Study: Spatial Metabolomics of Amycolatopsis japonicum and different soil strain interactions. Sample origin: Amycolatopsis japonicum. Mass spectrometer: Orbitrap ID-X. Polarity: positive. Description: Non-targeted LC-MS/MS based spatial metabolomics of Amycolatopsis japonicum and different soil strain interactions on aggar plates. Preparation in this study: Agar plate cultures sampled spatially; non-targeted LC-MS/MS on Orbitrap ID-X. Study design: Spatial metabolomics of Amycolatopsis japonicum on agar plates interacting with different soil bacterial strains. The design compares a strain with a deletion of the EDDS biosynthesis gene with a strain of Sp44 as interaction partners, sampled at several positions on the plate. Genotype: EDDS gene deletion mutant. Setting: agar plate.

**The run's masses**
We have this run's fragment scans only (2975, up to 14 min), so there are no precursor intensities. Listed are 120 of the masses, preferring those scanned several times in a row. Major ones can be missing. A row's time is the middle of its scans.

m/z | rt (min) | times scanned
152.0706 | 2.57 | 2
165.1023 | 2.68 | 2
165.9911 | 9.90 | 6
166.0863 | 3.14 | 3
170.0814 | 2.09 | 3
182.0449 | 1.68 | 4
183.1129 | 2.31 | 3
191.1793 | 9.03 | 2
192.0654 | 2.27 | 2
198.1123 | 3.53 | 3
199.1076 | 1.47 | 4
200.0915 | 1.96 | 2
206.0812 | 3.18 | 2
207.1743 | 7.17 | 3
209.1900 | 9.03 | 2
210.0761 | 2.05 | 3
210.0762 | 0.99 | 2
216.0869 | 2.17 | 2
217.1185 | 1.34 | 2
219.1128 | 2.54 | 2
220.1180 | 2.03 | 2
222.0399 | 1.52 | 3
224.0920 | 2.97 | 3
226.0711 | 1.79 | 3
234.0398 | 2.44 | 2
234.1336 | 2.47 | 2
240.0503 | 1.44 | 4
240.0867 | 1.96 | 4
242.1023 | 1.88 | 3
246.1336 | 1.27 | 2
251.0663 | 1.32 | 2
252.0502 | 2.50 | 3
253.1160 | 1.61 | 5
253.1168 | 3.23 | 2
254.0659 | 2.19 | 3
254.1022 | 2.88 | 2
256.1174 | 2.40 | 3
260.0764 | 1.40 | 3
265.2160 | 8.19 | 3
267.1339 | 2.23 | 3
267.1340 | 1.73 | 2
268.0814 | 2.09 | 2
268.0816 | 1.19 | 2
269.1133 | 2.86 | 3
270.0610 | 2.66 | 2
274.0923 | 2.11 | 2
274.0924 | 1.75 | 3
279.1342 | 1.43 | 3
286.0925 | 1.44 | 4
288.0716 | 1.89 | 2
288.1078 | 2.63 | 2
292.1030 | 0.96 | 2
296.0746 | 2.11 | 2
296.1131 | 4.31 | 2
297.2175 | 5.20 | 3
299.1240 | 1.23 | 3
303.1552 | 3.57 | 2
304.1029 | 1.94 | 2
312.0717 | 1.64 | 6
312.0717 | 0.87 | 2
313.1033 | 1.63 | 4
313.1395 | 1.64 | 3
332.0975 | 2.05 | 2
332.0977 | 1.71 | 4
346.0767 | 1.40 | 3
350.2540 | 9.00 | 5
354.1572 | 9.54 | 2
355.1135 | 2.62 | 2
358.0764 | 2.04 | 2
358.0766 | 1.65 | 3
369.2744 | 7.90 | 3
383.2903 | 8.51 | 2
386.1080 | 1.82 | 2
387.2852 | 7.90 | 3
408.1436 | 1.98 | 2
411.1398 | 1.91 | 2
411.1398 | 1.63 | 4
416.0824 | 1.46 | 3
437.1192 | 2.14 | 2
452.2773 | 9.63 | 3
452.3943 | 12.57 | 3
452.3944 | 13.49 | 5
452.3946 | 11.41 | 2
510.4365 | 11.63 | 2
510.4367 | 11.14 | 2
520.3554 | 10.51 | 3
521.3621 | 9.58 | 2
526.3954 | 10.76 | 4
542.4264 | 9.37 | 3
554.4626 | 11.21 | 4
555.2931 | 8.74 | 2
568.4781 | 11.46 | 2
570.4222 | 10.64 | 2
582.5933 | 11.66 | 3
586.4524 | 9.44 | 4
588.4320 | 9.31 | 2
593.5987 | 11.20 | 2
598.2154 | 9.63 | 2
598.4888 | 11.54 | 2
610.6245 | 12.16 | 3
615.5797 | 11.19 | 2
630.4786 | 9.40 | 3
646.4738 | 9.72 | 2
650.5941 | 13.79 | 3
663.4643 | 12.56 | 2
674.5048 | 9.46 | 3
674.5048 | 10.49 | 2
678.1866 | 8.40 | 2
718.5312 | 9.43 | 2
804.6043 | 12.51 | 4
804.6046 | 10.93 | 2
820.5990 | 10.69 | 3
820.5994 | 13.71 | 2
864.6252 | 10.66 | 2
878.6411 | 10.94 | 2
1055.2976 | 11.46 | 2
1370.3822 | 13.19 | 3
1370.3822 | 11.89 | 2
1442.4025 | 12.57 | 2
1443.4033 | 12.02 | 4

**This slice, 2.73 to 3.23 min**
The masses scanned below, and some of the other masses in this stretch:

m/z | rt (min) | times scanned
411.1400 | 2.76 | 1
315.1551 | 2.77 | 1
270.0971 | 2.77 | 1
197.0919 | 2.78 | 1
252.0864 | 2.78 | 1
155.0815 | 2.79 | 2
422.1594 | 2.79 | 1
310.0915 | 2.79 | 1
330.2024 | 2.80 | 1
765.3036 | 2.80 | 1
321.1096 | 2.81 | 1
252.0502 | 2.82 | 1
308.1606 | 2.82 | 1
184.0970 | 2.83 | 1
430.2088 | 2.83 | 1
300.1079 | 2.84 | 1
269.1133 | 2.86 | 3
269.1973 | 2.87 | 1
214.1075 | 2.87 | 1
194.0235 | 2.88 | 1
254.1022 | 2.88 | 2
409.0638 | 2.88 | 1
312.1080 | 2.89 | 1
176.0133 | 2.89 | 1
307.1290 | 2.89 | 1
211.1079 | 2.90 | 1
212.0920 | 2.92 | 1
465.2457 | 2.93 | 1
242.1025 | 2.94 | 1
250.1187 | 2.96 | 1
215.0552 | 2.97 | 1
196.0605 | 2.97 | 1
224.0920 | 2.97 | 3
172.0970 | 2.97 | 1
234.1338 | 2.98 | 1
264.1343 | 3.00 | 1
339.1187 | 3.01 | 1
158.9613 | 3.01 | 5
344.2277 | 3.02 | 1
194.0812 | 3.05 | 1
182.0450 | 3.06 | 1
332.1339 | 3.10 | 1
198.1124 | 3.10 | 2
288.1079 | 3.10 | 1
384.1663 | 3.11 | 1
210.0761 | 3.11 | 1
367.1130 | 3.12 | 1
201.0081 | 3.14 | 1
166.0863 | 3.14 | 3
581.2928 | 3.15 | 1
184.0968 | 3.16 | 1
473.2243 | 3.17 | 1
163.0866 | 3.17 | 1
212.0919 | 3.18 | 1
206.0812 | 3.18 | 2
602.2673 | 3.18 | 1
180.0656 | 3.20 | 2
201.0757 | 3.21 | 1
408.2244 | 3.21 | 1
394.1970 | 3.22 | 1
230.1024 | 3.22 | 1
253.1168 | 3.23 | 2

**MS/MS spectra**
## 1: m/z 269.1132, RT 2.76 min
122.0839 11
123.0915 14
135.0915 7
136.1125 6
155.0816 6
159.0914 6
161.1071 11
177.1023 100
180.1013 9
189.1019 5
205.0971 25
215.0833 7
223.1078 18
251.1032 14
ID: Likely formula C12H16N2O5 ([M+H]+, ion C12H17N2O5+).
Assigned peaks: m/z 122.0839 C7H10N2+• | m/z 123.0915 C7H11N2+ loss of C5H6O5 | m/z 135.0915 C8H11N2+ loss of C4H6O5 | m/z 136.1125 C9H14N+ loss of C3H3NO5 | m/z 155.0816 C7H11N2O2+ loss of C5H6O3 | m/z 159.0914 C10H11N2+ loss of C2H6O5 | m/z 161.1071 C10H13N2+ loss of C2H4O5 | m/z 177.1023 C10H13N2O+ loss of C2H4O4 | m/z 180.1013 C10H14NO2+ loss of C2H3NO3 | m/z 189.1019 C11H13N2O+ loss of CH4O4 | m/z 205.0971 C11H13N2O2+ loss of CH2O2 + H2O | m/z 223.1078 C11H15N2O3+ loss of CH2O2 | m/z 251.1032 C12H15N2O4+ loss of H2O

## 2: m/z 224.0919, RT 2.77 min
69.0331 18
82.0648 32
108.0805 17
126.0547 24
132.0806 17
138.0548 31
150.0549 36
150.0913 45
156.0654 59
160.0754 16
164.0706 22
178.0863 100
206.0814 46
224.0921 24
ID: Composition C11H14NO4+; not identified further.
Assigned peaks: m/z 69.0331 C4H5O+ loss of C7H9NO3 | m/z 82.0648 C5H8N+ loss of C6H6O4 | m/z 108.0805 C7H10N+ loss of C4H4O4 | m/z 126.0547 C6H8NO2+ loss of C5H6O2 | m/z 132.0806 C9H10N+ loss of C2H4O4 | m/z 138.0548 C7H8NO2+ loss of C4H6O2 | m/z 150.0549 C8H8NO2+ loss of C3H6O2 | m/z 150.0913 C9H12NO+ loss of C2H2O3 | m/z 156.0654 C7H10NO3+ loss of C4H4O | m/z 160.0754 C10H10NO+ loss of CH2O2 + H2O | m/z 164.0706 C9H10NO2+ loss of C2H4O2 | m/z 178.0863 C10H12NO2+ loss of CH2O2 | m/z 206.0814 C11H12NO3+ loss of H2O | m/z 224.0921 precursor

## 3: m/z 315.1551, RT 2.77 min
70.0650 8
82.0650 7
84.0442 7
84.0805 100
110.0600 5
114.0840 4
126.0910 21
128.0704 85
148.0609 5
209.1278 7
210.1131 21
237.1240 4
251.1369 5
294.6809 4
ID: Composition C14H23N2O6+; not identified further. Likely class: Carboxylic acids and derivatives.
Assigned peaks: m/z 70.0650 C4H8N+ | m/z 82.0650 C5H8N+ | m/z 84.0442 C4H6NO+ | m/z 84.0805 C5H10N+ | m/z 110.0600 C6H8NO+ | m/z 126.0910 C7H12NO+ loss of C7H11NO5 | m/z 128.0704 C6H10NO2+ loss of C8H13NO4 | m/z 148.0609 C5H10NO4+ loss of C9H13NO2 | m/z 209.1278 C11H17N2O2+ loss of C3H6O4 | m/z 210.1131 C11H16NO3+ loss of C3H7NO3

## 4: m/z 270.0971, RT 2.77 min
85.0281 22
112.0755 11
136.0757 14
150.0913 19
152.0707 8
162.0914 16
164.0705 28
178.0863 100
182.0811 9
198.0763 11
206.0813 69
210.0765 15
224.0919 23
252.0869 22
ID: Likely formula C12H15NO6 ([M+H]+, ion C12H16NO6+). Likely class: Carboxylic acids and derivatives.
Assigned peaks: m/z 85.0281 C4H5O2+ loss of C8H11NO4 | m/z 112.0755 C6H10NO+ loss of C6H6O5 | m/z 136.0757 C8H10NO+ loss of C4H6O5 | m/z 150.0913 C9H12NO+ loss of C3H4O5 | m/z 152.0707 C8H10NO2+ loss of C4H6O4 | m/z 162.0914 C10H12NO+ loss of C2H4O5 | m/z 164.0705 C9H10NO2+ loss of C3H6O4 | m/z 178.0863 C10H12NO2+ loss of C2H4O4 | m/z 182.0811 C9H12NO3+ loss of C3H4O3 | m/z 198.0763 C9H12NO4+ loss of C3H4O2 | m/z 206.0813 C11H12NO3+ loss of CH2O2 + H2O | m/z 210.0765 C10H12NO4+ loss of C2H4O2 | m/z 224.0919 C11H14NO4+ loss of CH2O2 | m/z 252.0869 C12H14NO5+ loss of H2O

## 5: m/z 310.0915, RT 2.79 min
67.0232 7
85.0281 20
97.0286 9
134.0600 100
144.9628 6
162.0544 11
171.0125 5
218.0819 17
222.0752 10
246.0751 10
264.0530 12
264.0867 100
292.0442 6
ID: Losses from the precursor: C6H8O6 to 134.0600. Tentative formulas, best first: C14H16NO7+, score 0.79. Top candidate: [M+H]+ of C14H15NO7. Assuming C14H16NO7+: fragment formulas: 264.0867 C13H14NO5+, 246.0751 C13H12NO4+, 222.0752 C11H12NO4+, 162.0544 C9H8NO2+, 134.0600 C8H8NO+, 97.0286 C5H5O2+, 85.0281 C4H5O2+.

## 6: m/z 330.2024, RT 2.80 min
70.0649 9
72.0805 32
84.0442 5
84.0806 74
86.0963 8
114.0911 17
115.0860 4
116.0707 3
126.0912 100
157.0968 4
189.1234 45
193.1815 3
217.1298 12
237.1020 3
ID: Likely formula C15H27N3O5 ([M+H]+, ion C15H28N3O5+). Likely class: Carboxylic acids and derivatives.
Candidates for C15H27N3O5 [M+H]+, with the chance of each: CC(=O)NCCCCC(NC(=O)C(NC(C)=O)C(C)C)C(=O)O (in silico), p=0.10 | not listed, p=0.90
Assigned peaks: m/z 70.0649 C4H8N+ | m/z 72.0805 C4H10N+ | m/z 84.0442 C4H6NO+ | m/z 84.0806 C5H10N+ | m/z 86.0963 C5H12N+ | m/z 114.0911 C6H12NO+ | m/z 115.0860 C5H11N2O+ | m/z 126.0912 C7H12NO+ | m/z 189.1234 C8H17N2O3+ loss of C7H11NO2

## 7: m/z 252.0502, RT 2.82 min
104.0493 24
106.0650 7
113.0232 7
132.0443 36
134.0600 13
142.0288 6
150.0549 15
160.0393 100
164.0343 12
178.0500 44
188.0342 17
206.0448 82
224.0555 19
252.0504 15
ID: Likely formula C11H9NO6 ([M+H]+, ion C11H10NO6+).
Assigned peaks: m/z 104.0493 C7H6N+ loss of C4H4O6 | m/z 106.0650 C7H8N+ loss of C4H2O6 | m/z 113.0232 C5H5O3+ loss of C6H5NO3 | m/z 132.0443 C8H6NO+ loss of C3H4O5 | m/z 134.0600 C8H8NO+ loss of C3H2O5 | m/z 150.0549 C8H8NO2+ loss of C3H2O4 | m/z 160.0393 C9H6NO2+ loss of C2H4O4 | m/z 164.0343 C8H6NO3+ loss of C3H4O3 | m/z 178.0500 C9H8NO3+ loss of C2H2O3 | m/z 188.0342 C10H6NO3+ loss of CH2O2 + H2O | m/z 206.0448 C10H8NO4+ loss of CH2O2 | m/z 224.0555 C10H10NO5+ loss of CO | m/z 252.0504 precursor

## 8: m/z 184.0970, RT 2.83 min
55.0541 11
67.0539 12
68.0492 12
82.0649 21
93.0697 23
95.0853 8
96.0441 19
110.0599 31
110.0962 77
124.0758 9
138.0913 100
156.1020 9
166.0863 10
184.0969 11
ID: Likely formula C9H13NO3 ([M+H]+, ion C9H14NO3+).
Assigned peaks: m/z 55.0541 C4H7+ loss of C5H7NO3 | m/z 67.0539 C5H7+ loss of C4H7NO3 | m/z 68.0492 C4H6N+ loss of C5H8O3 | m/z 82.0649 C5H8N+ loss of C4H6O3 | m/z 93.0697 C7H9+ loss of C2H5NO3 | m/z 95.0853 C7H11+ loss of C2H3NO3 | m/z 96.0441 C5H6NO+ loss of C4H8O2 | m/z 110.0599 C6H8NO+ loss of C3H6O2 | m/z 110.0962 C7H12N+ loss of C2H2O3 | m/z 124.0758 C7H10NO+ loss of C2H4O2 | m/z 138.0913 C8H12NO+ loss of CH2O2 | m/z 156.1020 C8H14NO2+ loss of CO | m/z 166.0863 C9H12NO2+ loss of H2O | m/z 184.0969 precursor

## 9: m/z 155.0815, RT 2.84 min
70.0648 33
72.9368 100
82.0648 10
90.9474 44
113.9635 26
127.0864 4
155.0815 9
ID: Tentative composition C7H11N2O2+. May be an in-source fragment. Much of the strong signal is not assigned to this ion.

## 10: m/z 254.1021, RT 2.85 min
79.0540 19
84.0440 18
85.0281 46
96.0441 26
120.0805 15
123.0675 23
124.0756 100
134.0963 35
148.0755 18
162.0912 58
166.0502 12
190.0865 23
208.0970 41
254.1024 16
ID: Composition C12H16NO5+; not identified further.
Assigned peaks: m/z 79.0540 C6H7+ loss of C6H9NO5 | m/z 84.0440 C4H6NO+ loss of C8H10O4 | m/z 85.0281 C4H5O2+ loss of C8H11NO3 | m/z 96.0441 C5H6NO+ loss of C7H10O4 | m/z 120.0805 C8H10N+ loss of C4H6O5 | m/z 123.0675 C7H9NO+• | m/z 124.0756 C7H10NO+ loss of C5H6O4 | m/z 134.0963 C9H12N+ loss of C3H4O5 | m/z 148.0755 C9H10NO+ loss of C3H6O4 | m/z 162.0912 C10H12NO+ loss of C2H4O4 | m/z 166.0502 C8H8NO3+ loss of C4H8O2 | m/z 190.0865 C11H12NO2+ loss of CH2O2 + H2O | m/z 208.0970 C11H14NO3+ loss of CH2O2 | m/z 254.1024 precursor

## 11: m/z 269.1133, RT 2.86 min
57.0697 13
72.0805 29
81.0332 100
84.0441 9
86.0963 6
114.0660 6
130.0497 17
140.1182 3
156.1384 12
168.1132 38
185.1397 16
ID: Likely formula C12H16N2O5 ([M+H]+, ion C12H17N2O5+). Likely class: Carboxylic acids and derivatives.
Candidates for C12H16N2O5 [M+H]+, with the chance of each: CC(=O)NC(CCC(=O)NCc1ccco1)C(=O)O (in silico), p=0.20 | not listed, p=0.80
Assigned peaks: m/z 57.0697 C4H9+ | m/z 72.0805 C4H10N+ loss of C8H7NO5 | m/z 81.0332 C5H5O+ loss of C7H12N2O4 | m/z 84.0441 C4H6NO+ loss of C8H11NO4 | m/z 86.0963 C5H12N+ loss of C7H5NO5 | m/z 130.0497 C5H8NO3+ loss of C7H9NO2

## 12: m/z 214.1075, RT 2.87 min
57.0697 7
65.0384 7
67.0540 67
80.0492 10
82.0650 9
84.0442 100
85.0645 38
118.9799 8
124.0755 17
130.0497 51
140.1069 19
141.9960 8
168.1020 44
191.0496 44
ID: Likely formula C10H15NO4 ([M+H]+, ion C10H16NO4+). Likely class: Carboxylic acids and derivatives.
Assigned peaks: m/z 57.0697 C4H9+ loss of C6H7NO4 | m/z 65.0384 C5H5+ loss of C5H11NO4 | m/z 67.0540 C5H7+ loss of C5H9NO4 | m/z 80.0492 C5H6N+ loss of C5H10O4 | m/z 82.0650 C5H8N+ loss of C5H8O4 | m/z 84.0442 C4H6NO+ loss of C6H10O3 | m/z 85.0645 C5H9O+ loss of C5H7NO3 | m/z 124.0755 C7H10NO+ loss of C3H6O3 | m/z 130.0497 C5H8NO3+ loss of C5H8O | m/z 140.1069 C8H14NO+ loss of C2H2O3 | m/z 168.1020 C9H14NO2+ loss of CH2O2

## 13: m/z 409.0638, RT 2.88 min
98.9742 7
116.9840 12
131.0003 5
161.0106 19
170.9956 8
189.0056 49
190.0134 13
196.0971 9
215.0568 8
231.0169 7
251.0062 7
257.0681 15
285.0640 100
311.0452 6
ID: Tentative formulas, best first: C13H18N2O11P+, score 0.53. Top candidate: [M+H]+ of C13H17N2O11P. Assuming C13H18N2O11P+: assigned ions: 285.0640 C11H14N2O5P+, 257.0681 C10H14N2O4P+, 251.0062 C6H8N2O7P+, 231.0169 C7H8N2O5P+, 215.0568 C8H12N2O3P+, 196.0971 C10H14NO3+, 189.0056 C5H6N2O4P+, 170.9956 C5H4N2O3P+, 161.0106 C4H6N2O3P+.

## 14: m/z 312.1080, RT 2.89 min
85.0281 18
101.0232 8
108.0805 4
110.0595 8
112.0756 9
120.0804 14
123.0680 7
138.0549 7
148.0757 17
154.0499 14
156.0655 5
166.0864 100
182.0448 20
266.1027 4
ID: Likely formula C14H17NO7 ([M+H]+, ion C14H18NO7+).
Assigned peaks: m/z 85.0281 C4H5O2+ | m/z 101.0232 C4H5O3+ | m/z 108.0805 C7H10N+ | m/z 110.0595 C6H8NO+ | m/z 112.0756 C6H10NO+ | m/z 120.0804 C8H10N+ loss of C6H8O7 | m/z 138.0549 C7H8NO2+ loss of C7H10O5 | m/z 148.0757 C9H10NO+ loss of C5H8O6 | m/z 154.0499 C7H8NO3+ loss of C7H10O4 | m/z 156.0655 C7H10NO3+ loss of C7H8O4 | m/z 166.0864 C9H12NO2+ loss of C5H6O5 | m/z 182.0448 C8H8NO4+ loss of C6H10O3 | m/z 266.1027 C13H16NO5+ loss of CH2O2

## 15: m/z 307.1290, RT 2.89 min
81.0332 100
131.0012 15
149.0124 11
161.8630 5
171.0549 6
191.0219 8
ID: Tentative composition C15H19N2O5+.
Assigned peaks: m/z 81.0332 C5H5O+ | m/z 171.0549 C10H7N2O+ loss of C5H12O4

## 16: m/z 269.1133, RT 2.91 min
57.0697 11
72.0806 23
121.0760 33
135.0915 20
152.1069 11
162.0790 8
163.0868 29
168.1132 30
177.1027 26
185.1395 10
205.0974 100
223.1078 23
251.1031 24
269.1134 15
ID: Composition C12H17N2O5+; not identified further.
Assigned peaks: m/z 57.0697 C4H9+ | m/z 72.0806 C4H10N+ loss of C8H7NO5 | m/z 121.0760 C7H9N2+ loss of C5H8O5 | m/z 135.0915 C8H11N2+ loss of C4H6O5 | m/z 152.1069 C9H14NO+ loss of C3H3NO4 | m/z 163.0868 C9H11N2O+ loss of C3H6O4 | m/z 177.1027 C10H13N2O+ loss of C2H4O4 | m/z 205.0974 C11H13N2O2+ loss of CH2O2 + H2O | m/z 223.1078 C11H15N2O3+ loss of CH2O2 | m/z 251.1031 C12H15N2O4+ loss of H2O | m/z 269.1134 precursor

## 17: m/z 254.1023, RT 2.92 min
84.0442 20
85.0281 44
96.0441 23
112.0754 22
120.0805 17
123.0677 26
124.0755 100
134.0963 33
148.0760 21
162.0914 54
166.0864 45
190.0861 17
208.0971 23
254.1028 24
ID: Composition C12H16NO5+; not identified further.
Assigned peaks: m/z 84.0442 C4H6NO+ loss of C8H10O4 | m/z 85.0281 C4H5O2+ loss of C8H11NO3 | m/z 96.0441 C5H6NO+ loss of C7H10O4 | m/z 112.0754 C6H10NO+ loss of C6H6O4 | m/z 120.0805 C8H10N+ loss of C4H6O5 | m/z 123.0677 C7H9NO+• | m/z 124.0755 C7H10NO+ loss of C5H6O4 | m/z 134.0963 C9H12N+ loss of C3H4O5 | m/z 148.0760 C9H10NO+ loss of C3H6O4 | m/z 162.0914 C10H12NO+ loss of C2H4O4 | m/z 166.0864 C9H12NO2+ loss of C3H4O3 | m/z 190.0861 C11H12NO2+ loss of CH2O2 + H2O | m/z 208.0971 C11H14NO3+ loss of CH2O2 | m/z 254.1028 precursor

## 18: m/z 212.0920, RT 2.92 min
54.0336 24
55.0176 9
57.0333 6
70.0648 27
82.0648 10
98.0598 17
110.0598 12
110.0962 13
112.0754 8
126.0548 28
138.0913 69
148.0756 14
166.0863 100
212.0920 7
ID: Likely formula C10H13NO4 ([M+H]+, ion C10H14NO4+).
Assigned peaks: m/z 54.0336 C3H4N+ loss of C7H10O4 | m/z 55.0176 C3H3O+ loss of C7H11NO3 | m/z 57.0333 C3H5O+ loss of C7H9NO3 | m/z 70.0648 C4H8N+ loss of C6H6O4 | m/z 82.0648 C5H8N+ loss of C5H6O4 | m/z 98.0598 C5H8NO+ loss of C5H6O3 | m/z 110.0598 C6H8NO+ loss of C4H6O3 | m/z 110.0962 C7H12N+ loss of C3H2O4 | m/z 112.0754 C6H10NO+ loss of C4H4O3 | m/z 126.0548 C6H8NO2+ loss of C4H6O2 | m/z 138.0913 C8H12NO+ loss of C2H2O3 | m/z 148.0756 C9H10NO+ loss of CH2O2 + H2O | m/z 166.0863 C9H12NO2+ loss of CH2O2 | m/z 212.0920 precursor

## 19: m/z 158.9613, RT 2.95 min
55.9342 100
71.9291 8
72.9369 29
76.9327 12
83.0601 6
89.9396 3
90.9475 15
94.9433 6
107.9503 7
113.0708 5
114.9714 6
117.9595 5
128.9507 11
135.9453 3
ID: Likely salt cluster ion.

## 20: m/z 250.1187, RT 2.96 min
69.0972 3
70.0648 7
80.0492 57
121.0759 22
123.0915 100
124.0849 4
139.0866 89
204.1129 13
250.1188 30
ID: Tentative composition C12H16N3O3+.
Assigned peaks: m/z 70.0648 C4H8N+ loss of C8H8N2O3 | m/z 80.0492 C5H6N+ loss of C7H10N2O3 | m/z 121.0759 C7H9N2+ loss of C5H7NO3 | m/z 123.0915 C7H11N2+ loss of C5H5NO3 | m/z 139.0866 C7H11N2O+ loss of C5H5NO2 | m/z 204.1129 C11H14N3O+ loss of CH2O2 | m/z 250.1188 precursor

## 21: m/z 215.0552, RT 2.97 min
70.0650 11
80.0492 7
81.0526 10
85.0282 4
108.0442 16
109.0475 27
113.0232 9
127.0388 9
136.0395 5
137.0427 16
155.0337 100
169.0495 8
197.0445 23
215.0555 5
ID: Losses from the precursor: H2O to 197.0445, C2H4O2 to 155.0337. By mass alone: 169.0495 C8H9O4+, 155.0337 C7H7O4+, 127.0388 C6H7O3+, 113.0232 C5H5O3+, 108.0442 C6H6NO+, 80.0492 C5H6N+.

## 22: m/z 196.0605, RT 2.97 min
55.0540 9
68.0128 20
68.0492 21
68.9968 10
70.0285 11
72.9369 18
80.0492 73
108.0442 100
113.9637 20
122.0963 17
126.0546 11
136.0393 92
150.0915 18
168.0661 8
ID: Composition C9H10NO4+; not identified further.
Assigned peaks: m/z 55.0540 C4H7+ loss of C5H3NO4 | m/z 68.0128 C3H2NO+ loss of C6H8O3 | m/z 68.0492 C4H6N+ loss of C5H4O4 | m/z 68.9968 C3HO2+ loss of C6H9NO2 | m/z 70.0285 C3H4NO+ loss of C6H6O3 | m/z 80.0492 C5H6N+ loss of C4H4O4 | m/z 108.0442 C6H6NO+ loss of C3H4O3 | m/z 126.0546 C6H8NO2+ loss of C3H2O2 | m/z 136.0393 C7H6NO2+ loss of C2H4O2 | m/z 168.0661 C8H10NO3+ loss of CO

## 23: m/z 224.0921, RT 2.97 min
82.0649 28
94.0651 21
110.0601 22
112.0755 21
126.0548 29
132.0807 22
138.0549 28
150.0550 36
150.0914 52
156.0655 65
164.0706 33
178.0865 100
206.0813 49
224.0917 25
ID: Likely formula C11H13NO4 ([M+H]+, ion C11H14NO4+).
Assigned peaks: m/z 82.0649 C5H8N+ loss of C6H6O4 | m/z 94.0651 C6H8N+ loss of C5H6O4 | m/z 110.0601 C6H8NO+ loss of C5H6O3 | m/z 112.0755 C6H10NO+ loss of C5H4O3 | m/z 126.0548 C6H8NO2+ loss of C5H6O2 | m/z 132.0807 C9H10N+ loss of C2H4O4 | m/z 138.0549 C7H8NO2+ loss of C4H6O2 | m/z 150.0550 C8H8NO2+ loss of C3H6O2 | m/z 150.0914 C9H12NO+ loss of C2H2O3 | m/z 156.0655 C7H10NO3+ loss of C4H4O | m/z 164.0706 C9H10NO2+ loss of C2H4O2 | m/z 178.0865 C10H12NO2+ loss of CH2O2 | m/z 206.0813 C11H12NO3+ loss of H2O | m/z 224.0917 precursor

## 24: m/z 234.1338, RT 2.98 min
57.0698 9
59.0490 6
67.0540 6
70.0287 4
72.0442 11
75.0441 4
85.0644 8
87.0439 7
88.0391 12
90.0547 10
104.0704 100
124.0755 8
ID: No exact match. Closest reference: pantothenic acid, CC(C)(CO)C(O)C(=O)NCCC(=O)O ([M+H]+ 220.1179), shifted by +14.0157 (+CH2). Likely C10H19NO5, observed as [M+H]+. Treat the relationship as a lead only.
Assigned peaks: m/z 57.0698 C4H9+ loss of C6H11NO5 | m/z 59.0490 C3H7O+ loss of C7H13NO4 | m/z 67.0540 C5H7+ loss of C5H13NO5 | m/z 70.0287 C3H4NO+ loss of C7H16O4 | m/z 72.0442 C3H6NO+ loss of C7H14O4 | m/z 75.0441 C3H7O2+ loss of C7H13NO3 | m/z 85.0644 C5H9O+ loss of C5H11NO4 | m/z 87.0439 C4H7O2+ loss of C6H13NO3 | m/z 88.0391 C3H6NO2+ loss of C7H14O3 | m/z 90.0547 C3H8NO2+ loss of C7H12O3 | m/z 104.0704 C4H10NO2+ loss of C6H10O3 | m/z 124.0755 C7H10NO+

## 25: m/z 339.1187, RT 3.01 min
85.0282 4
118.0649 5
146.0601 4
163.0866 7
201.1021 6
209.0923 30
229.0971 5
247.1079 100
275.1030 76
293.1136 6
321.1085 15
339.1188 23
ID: Likely formula C15H18N2O7 ([M+H]+, ion C15H19N2O7+).
Assigned peaks: m/z 118.0649 C8H8N+ | m/z 146.0601 C9H8NO+ loss of C6H11NO6 | m/z 163.0866 C9H11N2O+ loss of C6H8O6 | m/z 201.1021 C12H13N2O+ loss of C3H6O6 | m/z 209.0923 C10H13N2O3+ loss of C5H6O4 | m/z 229.0971 C13H13N2O2+ loss of C2H6O5 | m/z 247.1079 C13H15N2O3+ loss of C2H4O4 | m/z 275.1030 C14H15N2O4+ loss of CH2O2 + H2O | m/z 293.1136 C14H17N2O5+ loss of CH2O2 | m/z 321.1085 C15H17N2O6+ loss of H2O | m/z 339.1188 precursor

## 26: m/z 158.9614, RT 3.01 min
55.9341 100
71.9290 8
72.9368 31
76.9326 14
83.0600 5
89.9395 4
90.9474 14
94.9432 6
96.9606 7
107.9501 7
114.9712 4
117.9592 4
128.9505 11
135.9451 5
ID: Likely salt cluster ion.

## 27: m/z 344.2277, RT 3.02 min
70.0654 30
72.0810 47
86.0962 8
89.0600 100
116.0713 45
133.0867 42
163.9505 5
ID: Composition C14H34NO8+; not identified further. Likely class: Organooxygen compounds.
Assigned peaks: m/z 89.0600 C4H9O2+ | m/z 133.0867 C6H13O3+

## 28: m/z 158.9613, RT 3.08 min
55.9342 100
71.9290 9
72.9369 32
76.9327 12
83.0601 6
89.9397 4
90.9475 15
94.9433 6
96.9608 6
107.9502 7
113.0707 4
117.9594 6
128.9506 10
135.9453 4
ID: Likely salt cluster ion.

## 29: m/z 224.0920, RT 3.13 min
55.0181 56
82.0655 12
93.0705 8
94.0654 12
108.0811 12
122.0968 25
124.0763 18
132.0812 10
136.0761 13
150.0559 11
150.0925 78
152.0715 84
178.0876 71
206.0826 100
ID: Likely formula C11H13NO4 ([M+H]+, ion C11H14NO4+).

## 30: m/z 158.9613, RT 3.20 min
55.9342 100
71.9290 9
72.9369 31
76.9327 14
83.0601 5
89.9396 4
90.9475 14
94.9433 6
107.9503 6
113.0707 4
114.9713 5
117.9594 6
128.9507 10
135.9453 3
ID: Likely inorganic or metal-containing ion.

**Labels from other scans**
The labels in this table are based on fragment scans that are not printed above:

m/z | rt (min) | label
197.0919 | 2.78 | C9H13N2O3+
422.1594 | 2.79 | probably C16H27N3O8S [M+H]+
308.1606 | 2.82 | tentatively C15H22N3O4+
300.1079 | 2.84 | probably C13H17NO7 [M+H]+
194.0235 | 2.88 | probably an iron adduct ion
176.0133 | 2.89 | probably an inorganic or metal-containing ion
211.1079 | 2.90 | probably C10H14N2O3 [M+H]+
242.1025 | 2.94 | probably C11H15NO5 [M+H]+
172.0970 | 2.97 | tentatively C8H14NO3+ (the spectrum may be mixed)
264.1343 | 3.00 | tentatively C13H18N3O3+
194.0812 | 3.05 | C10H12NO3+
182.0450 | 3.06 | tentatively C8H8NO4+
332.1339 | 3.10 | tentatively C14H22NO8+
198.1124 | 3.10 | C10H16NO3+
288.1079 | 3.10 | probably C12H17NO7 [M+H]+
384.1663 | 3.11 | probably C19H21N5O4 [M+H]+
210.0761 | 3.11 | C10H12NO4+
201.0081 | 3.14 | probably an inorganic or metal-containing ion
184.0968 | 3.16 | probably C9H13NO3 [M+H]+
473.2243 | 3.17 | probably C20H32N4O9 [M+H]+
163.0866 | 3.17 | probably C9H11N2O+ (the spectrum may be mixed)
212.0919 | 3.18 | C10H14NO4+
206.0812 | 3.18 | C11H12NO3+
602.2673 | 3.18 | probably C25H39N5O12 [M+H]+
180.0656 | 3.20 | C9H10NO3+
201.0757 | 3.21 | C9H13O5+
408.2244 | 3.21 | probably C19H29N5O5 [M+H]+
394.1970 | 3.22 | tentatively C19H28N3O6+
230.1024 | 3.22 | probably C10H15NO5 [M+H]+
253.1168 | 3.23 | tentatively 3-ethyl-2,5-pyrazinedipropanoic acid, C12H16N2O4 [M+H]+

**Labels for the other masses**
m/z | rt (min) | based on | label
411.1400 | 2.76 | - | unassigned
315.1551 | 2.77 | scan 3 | C14H23N2O6+
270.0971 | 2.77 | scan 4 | probably C12H15NO6 [M+H]+
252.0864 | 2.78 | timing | probably [M+H-H2O]+ of the molecule that gives 270.0971 (C12H15NO6)
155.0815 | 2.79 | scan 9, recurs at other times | tentatively C7H11N2O2+ (the spectrum may be mixed) (perhaps background, or a peak's tail)
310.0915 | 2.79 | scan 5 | unassigned
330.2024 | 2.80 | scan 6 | probably C15H27N3O5 [M+H]+
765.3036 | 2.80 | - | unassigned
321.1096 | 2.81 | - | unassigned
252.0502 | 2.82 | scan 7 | probably C11H9NO6 [M+H]+
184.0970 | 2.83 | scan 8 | probably C9H13NO3 [M+H]+
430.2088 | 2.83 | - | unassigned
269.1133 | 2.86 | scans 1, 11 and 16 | probably C12H16N2O5 [M+H]+
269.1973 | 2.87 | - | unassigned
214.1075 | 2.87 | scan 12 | probably C10H15NO4 [M+H]+
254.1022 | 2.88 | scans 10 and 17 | C12H16NO5+
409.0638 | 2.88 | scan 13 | unassigned
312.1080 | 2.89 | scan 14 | probably C14H17NO7 [M+H]+
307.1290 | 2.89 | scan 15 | tentatively C15H19N2O5+
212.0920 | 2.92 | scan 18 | probably C10H13NO4 [M+H]+
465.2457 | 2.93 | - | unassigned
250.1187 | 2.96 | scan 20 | tentatively C12H16N3O3+
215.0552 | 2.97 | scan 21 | unassigned
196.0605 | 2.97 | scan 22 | C9H10NO4+
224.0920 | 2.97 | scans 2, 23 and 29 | probably C11H13NO4 [M+H]+
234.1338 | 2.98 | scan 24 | probably C10H19NO5 [M+H]+
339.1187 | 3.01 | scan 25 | probably C15H18N2O7 [M+H]+
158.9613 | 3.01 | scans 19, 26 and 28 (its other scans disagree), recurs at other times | probably a salt cluster ion (perhaps background, or a peak's tail)
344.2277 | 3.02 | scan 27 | C14H34NO8+
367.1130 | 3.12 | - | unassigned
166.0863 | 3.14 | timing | probably [M+H-H2O]+ of the molecule that gives 184.0968 (C9H13NO3)
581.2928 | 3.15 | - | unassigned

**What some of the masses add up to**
- At 2.77 min, 2 masses probably come from one molecule, C12H15NO6: 270.0971 [M+H]+ and 252.0864 [M+H-H2O]+.
- At 3.16 min, 2 masses probably come from one molecule, C9H13NO3: 184.0968 [M+H]+ and 166.0863 [M+H-H2O]+.